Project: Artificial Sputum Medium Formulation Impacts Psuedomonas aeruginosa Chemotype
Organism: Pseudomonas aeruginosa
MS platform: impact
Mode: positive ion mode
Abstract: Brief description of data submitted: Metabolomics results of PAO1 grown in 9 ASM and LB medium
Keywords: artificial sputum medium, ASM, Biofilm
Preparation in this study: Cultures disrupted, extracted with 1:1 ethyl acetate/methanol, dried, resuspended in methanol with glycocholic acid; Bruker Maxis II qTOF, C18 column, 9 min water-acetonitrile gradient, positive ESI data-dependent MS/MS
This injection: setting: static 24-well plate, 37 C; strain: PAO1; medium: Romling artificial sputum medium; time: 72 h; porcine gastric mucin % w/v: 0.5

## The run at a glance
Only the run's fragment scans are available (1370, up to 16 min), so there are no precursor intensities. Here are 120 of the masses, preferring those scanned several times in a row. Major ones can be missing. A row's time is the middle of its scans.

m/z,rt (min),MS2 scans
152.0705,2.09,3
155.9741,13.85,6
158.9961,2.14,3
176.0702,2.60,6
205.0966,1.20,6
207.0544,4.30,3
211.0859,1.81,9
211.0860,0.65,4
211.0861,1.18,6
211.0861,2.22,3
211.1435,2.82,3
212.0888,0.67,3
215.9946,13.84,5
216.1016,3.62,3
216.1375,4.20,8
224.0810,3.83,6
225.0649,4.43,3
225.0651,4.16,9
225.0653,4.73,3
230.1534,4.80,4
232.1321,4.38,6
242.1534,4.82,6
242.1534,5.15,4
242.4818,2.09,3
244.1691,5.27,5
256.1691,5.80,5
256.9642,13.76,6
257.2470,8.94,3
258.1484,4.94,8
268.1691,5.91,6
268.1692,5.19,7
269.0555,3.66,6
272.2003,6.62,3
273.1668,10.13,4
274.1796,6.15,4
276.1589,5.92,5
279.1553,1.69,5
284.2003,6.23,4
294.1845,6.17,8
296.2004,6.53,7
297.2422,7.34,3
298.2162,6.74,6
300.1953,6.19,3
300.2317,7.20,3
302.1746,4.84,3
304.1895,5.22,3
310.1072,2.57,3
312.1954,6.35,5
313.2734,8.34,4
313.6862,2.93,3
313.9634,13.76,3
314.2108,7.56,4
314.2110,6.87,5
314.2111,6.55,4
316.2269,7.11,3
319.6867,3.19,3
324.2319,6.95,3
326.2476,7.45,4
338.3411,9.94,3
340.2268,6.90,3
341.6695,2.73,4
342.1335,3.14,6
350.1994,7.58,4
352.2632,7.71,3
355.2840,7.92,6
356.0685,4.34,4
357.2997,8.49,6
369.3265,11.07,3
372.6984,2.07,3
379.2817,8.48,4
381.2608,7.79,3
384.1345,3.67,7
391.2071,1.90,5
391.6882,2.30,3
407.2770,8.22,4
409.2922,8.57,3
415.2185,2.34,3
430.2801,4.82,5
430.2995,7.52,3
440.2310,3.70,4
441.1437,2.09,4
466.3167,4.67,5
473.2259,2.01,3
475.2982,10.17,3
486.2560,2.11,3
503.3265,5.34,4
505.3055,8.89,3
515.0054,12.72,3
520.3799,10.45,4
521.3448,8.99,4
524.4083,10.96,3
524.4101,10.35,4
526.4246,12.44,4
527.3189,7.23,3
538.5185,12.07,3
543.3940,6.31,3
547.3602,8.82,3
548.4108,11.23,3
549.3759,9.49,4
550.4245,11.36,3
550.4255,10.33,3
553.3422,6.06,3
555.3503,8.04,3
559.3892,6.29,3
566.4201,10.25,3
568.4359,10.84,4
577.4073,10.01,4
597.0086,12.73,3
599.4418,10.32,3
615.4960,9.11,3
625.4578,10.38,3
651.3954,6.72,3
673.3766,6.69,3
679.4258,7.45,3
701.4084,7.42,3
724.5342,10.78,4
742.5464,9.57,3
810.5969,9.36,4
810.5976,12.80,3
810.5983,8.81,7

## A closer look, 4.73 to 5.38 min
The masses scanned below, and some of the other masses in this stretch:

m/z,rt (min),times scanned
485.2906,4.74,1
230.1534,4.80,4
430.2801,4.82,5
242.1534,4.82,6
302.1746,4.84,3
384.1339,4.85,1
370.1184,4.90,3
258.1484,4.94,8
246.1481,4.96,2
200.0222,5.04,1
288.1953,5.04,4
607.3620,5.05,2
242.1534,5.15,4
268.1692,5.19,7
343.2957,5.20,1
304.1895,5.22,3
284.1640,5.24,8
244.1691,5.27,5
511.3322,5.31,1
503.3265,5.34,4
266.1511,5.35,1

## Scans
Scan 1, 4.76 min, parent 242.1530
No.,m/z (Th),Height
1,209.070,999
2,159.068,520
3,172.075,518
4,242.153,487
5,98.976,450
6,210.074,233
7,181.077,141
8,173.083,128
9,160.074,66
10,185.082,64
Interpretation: The ion is C16H20NO+. Some main peaks are unassigned, so the spectrum may be mixed.

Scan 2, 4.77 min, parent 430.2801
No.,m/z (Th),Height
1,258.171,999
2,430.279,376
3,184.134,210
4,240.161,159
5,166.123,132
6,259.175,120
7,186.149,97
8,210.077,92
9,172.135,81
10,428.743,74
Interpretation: Best ion formula, uncertain: C23H36N5O3+. A better scan would help confirm this. Confidence 0.72.

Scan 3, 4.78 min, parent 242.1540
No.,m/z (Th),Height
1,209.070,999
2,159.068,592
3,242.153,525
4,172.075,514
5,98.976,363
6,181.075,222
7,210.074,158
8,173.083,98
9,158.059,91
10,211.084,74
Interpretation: Fragments: 172.075 C11H10NO+, 158.059 C10H8NO+. The ion is C16H20NO+. Some main peaks are unassigned, so the spectrum may be mixed.

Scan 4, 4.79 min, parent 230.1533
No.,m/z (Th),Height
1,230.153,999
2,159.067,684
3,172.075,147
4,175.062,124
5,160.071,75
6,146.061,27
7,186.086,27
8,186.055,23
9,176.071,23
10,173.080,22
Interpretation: Likely formula C15H19NO ([M+H]+, ion C15H20NO+). A better scan would help confirm this. Confidence 0.90.
Possible structures for C15H19NO [M+H]+ (probability): 2-hexyl-1H-quinolin-4-one, CCCCCCc1cc(=O)c2ccccc2[nH]1 (in silico), p=0.12; something else, p=0.88

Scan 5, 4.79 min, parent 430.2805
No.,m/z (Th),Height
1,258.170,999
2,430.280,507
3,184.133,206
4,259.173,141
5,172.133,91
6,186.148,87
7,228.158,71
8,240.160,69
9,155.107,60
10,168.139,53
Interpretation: Best ion formula, uncertain: C23H36N5O3+. A better scan would help confirm this. Confidence 0.71.

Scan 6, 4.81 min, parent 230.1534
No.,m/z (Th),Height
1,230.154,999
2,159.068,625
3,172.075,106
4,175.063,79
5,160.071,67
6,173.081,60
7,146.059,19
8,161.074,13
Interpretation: Likely formula C15H19NO ([M+H]+, ion C15H20NO+). A better scan would help confirm this. Confidence 0.90.
Possible structures for C15H19NO [M+H]+ (probability): 2-hexyl-1H-quinolin-4-one, CCCCCCc1cc(=O)c2ccccc2[nH]1 (in silico), p=0.12; something else, p=0.88

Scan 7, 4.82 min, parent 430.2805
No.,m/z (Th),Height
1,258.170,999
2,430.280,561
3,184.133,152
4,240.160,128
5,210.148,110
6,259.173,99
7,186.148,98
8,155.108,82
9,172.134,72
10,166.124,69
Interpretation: Best ion formula, uncertain: C23H36N5O3+. A better scan would help confirm this. Confidence 0.70.

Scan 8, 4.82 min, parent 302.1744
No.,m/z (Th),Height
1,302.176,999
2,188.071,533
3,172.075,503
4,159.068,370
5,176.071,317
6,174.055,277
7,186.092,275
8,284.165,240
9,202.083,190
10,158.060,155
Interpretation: Fragments: 284.165 C18H22NO2+, 188.071 C11H10NO2+, 176.071 C10H10NO2+, 174.055 C10H8NO2+, 172.075 C11H10NO+, 158.060 C10H8NO+. Likely formula C18H23NO3 ([M+H]+, ion C18H24NO3+). Confidence 0.92. Class: Quinolines and derivatives.
Possible structures for C18H23NO3 [M+H]+ (probability): CCCCCC(=O)CCCc1cc(=O)c2ccccc2n1O (in silico), p=0.10; something else, p=0.90

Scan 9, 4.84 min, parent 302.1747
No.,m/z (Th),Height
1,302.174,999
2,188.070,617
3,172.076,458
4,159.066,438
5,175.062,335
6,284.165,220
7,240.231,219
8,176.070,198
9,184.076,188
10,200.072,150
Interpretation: Losses from the precursor: H2O to 284.165.

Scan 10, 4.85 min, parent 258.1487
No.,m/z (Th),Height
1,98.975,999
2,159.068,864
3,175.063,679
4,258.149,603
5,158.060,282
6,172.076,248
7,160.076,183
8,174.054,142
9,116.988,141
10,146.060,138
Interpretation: Fragments: 172.076 C11H10NO+, 158.060 C10H8NO+. Likely formula C16H19NO2 ([M+H]+, ion C16H20NO2+). Confidence 0.92. Class: Quinolines and derivatives.

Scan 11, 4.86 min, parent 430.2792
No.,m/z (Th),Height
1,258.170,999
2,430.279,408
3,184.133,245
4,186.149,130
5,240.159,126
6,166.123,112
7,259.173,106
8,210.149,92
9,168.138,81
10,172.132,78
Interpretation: Best ion formula, uncertain: C23H36N5O3+. A better scan would help confirm this. Confidence 0.73.

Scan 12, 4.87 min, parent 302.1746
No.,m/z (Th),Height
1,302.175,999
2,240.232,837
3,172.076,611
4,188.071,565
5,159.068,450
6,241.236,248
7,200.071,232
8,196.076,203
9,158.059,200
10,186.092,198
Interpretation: Fragment formulas: 200.071 C12H10NO2+, 188.071 C11H10NO2+, 172.076 C11H10NO+, 158.059 C10H8NO+. Best ion formula, uncertain: C18H24NO3+. Confidence 0.67.

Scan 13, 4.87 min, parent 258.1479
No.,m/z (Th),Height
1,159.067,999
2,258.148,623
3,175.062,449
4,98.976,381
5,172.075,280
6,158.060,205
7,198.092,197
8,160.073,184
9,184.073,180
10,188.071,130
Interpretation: Likely formula C16H19NO2 ([M+H]+, ion C16H20NO2+). Confidence 0.95. Class: Quinolines and derivatives.

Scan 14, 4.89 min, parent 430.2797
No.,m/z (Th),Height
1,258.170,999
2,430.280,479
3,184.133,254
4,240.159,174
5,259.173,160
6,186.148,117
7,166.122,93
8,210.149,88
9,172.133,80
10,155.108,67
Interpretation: Best ion formula, uncertain: C23H36N5O3+. A better scan would help confirm this. Confidence 0.74.

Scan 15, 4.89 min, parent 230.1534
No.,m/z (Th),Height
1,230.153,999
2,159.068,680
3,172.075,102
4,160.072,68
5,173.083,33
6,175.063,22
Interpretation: Likely formula C15H19NO ([M+H]+, ion C15H20NO+). Confidence 0.99. Class: Quinolines and derivatives.
Possible structures for C15H19NO [M+H]+ (probability): 2-hexyl-1H-quinolin-4-one, CCCCCCc1cc(=O)c2ccccc2[nH]1 (in silico), p=0.19; 2-(2,3-dimethylbutyl)quinoline-4-one, CC(C)C(C)Cc1cc(=O)c2ccccc2[nH]1, p=0.07; something else, p=0.74

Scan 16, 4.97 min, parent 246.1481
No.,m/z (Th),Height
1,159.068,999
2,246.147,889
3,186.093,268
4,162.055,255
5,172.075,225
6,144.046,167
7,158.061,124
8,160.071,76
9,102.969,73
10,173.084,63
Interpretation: Best ion formula, uncertain: C15H20NO2+. A better scan would help confirm this. Confidence 0.89.
Possible structures for C15H19NO2 [M+H]+ (probability): 2-(4-ethoxybutyl)-1H-quinolin-4-one, CCOCCCCc1cc(=O)c2ccccc2[nH]1, p=0.10; 2-hexyl-1-hydroxyquinolin-4-one, CCCCCCc1cc(=O)c2ccccc2n1O, p=0.09; something else, p=0.81

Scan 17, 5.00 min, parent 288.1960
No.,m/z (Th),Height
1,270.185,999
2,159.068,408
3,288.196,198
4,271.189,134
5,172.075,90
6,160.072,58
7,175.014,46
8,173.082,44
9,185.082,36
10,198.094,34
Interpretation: Losses from the precursor: H2O to 270.185. Best ion formula, uncertain: C18H26NO2+. A better scan would help confirm this. Confidence 0.84.

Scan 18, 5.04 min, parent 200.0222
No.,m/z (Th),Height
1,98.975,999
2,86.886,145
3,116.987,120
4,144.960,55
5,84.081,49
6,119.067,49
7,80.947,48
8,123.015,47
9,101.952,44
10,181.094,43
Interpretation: Reads as inorganic or metal-containing ion. Confidence 0.80.

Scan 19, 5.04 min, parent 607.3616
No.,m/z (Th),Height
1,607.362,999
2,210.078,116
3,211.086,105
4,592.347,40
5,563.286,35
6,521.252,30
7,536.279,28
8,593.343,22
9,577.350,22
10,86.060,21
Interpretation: Losses from the precursor: CH2O to 577.350. By mass alone: 86.060 C4H8NO+.

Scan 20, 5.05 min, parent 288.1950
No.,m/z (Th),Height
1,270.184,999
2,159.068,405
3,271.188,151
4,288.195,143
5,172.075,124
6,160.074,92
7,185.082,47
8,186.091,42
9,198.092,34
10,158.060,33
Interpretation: Assigned ions: 270.184 C18H24NO+, 186.091 C12H12NO+, 172.075 C11H10NO+. The ion is C18H26NO2+. Confidence 1.00. Class: Quinolines and derivatives.

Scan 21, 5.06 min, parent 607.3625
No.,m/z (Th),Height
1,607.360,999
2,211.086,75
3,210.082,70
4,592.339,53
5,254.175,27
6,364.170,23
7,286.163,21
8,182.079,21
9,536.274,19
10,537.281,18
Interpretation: Not annotated.

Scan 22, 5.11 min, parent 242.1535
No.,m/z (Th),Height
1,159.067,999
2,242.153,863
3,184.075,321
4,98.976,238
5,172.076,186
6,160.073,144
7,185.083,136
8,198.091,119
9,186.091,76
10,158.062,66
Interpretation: Formula candidates: C16H20NO+, score 0.95. If right, neutral C16H19NO, [M+H]+.

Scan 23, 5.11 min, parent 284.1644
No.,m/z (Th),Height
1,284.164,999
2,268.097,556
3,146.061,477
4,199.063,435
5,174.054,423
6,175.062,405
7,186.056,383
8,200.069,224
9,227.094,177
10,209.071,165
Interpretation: Reads as metal adduct ion. Confidence 0.77.

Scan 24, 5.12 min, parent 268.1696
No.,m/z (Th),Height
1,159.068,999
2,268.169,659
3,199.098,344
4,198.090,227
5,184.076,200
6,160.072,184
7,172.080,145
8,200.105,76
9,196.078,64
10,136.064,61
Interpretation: Best ion formula, uncertain: C18H22NO+. A better scan would help confirm this. Confidence 0.86.

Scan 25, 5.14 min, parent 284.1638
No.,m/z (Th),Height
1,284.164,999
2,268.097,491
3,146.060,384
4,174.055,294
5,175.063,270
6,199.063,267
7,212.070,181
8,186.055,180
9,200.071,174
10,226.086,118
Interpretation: Reads as metal adduct ion. Confidence 0.77.

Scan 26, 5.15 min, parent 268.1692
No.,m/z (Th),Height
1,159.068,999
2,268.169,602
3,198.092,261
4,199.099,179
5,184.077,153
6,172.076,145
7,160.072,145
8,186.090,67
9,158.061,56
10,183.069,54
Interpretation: Likely formula C18H21NO ([M+H]+, ion C18H22NO+). A better scan would help confirm this. Confidence 0.71.

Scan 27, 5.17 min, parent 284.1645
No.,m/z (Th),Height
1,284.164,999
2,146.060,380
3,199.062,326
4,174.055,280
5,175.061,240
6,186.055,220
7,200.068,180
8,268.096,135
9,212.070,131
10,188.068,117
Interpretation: Reads as metal adduct ion. Confidence 0.77.

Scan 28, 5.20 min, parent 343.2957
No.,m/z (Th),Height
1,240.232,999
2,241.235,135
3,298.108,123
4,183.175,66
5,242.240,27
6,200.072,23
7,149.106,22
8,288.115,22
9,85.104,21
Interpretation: The ion is C19H39N2O3+. A better scan would help confirm this. Confidence 0.97.

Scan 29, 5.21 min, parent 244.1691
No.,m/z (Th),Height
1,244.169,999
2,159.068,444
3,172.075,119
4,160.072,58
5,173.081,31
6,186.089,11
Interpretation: Likely formula C16H21NO ([M+H]+, ion C16H22NO+). A better scan would help confirm this. Confidence 0.80.
Possible structures for C16H21NO [M+H]+ (probability): HHQ, CCCCCCCc1cc(=O)c2ccccc2[nH]1, p=0.18; 2-(5-methylhexyl)-1H-quinolin-4-one, CC(C)CCCCc1cc(=O)c2ccccc2[nH]1, p=0.16; something else, p=0.66

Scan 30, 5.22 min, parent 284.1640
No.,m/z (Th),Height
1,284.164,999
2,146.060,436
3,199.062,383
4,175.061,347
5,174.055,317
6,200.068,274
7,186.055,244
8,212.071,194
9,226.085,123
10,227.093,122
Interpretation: Best ion formula, uncertain: C18H22NO2+. A better scan would help confirm this. Confidence 0.87.

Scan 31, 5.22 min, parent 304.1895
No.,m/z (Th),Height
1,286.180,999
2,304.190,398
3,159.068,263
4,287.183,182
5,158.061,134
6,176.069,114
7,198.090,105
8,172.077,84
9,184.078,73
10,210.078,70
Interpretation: Losses from the precursor: H2O to 286.180. Best ion formula, uncertain: C18H26NO3+. A better scan would help confirm this. Confidence 0.90.

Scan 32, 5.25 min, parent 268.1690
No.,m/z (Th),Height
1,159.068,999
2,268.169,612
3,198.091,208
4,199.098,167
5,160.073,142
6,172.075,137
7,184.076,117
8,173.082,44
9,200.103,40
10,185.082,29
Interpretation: Peaks explained: 198.091 C13H12NO+, 184.076 C12H10NO+, 172.075 C11H10NO+. Likely formula C18H21NO ([M+H]+, ion C18H22NO+). Confidence 0.94. Class: Quinolines and derivatives.

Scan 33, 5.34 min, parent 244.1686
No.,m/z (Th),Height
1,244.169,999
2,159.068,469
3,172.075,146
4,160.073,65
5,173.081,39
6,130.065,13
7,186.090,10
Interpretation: C16H21NO, seen as [M+H]+; assigned to HHQ, CCCCCCCc1cc(=O)c2ccccc2[nH]1. Confidence 1.00. Class: Quinolines and derivatives.
Possible structures for C16H21NO [M+H]+ (probability): HHQ, CCCCCCCc1cc(=O)c2ccccc2[nH]1, p=1.00; something else, p=0.00

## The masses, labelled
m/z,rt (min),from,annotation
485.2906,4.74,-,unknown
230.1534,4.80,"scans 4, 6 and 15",probably C15H19NO [M+H]+
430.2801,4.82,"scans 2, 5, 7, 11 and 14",tentatively C23H36N5O3+
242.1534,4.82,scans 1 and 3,probably C16H20NO+ (the spectrum may be mixed)
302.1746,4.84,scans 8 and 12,probably C18H23NO3 [M+H]+
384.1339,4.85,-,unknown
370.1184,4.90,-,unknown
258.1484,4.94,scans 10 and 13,probably C16H19NO2 [M+H]+
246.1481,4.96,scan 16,tentatively C15H20NO2+
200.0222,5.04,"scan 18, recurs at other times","probably an inorganic or metal-containing ion (perhaps background, or a peak's tail)"
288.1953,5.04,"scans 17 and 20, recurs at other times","tentatively C18H26NO2+ (perhaps background, or a peak's tail)"
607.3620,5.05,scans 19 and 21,unknown
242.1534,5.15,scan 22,unknown
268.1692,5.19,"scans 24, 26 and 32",probably C18H21NO [M+H]+
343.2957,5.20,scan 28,probably C19H39N2O3+
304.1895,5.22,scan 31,tentatively C18H26NO3+
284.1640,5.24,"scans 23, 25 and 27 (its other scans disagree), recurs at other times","probably a metal adduct ion (perhaps background, or a peak's tail)"
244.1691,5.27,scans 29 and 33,"HHQ, C16H21NO [M+H]+"
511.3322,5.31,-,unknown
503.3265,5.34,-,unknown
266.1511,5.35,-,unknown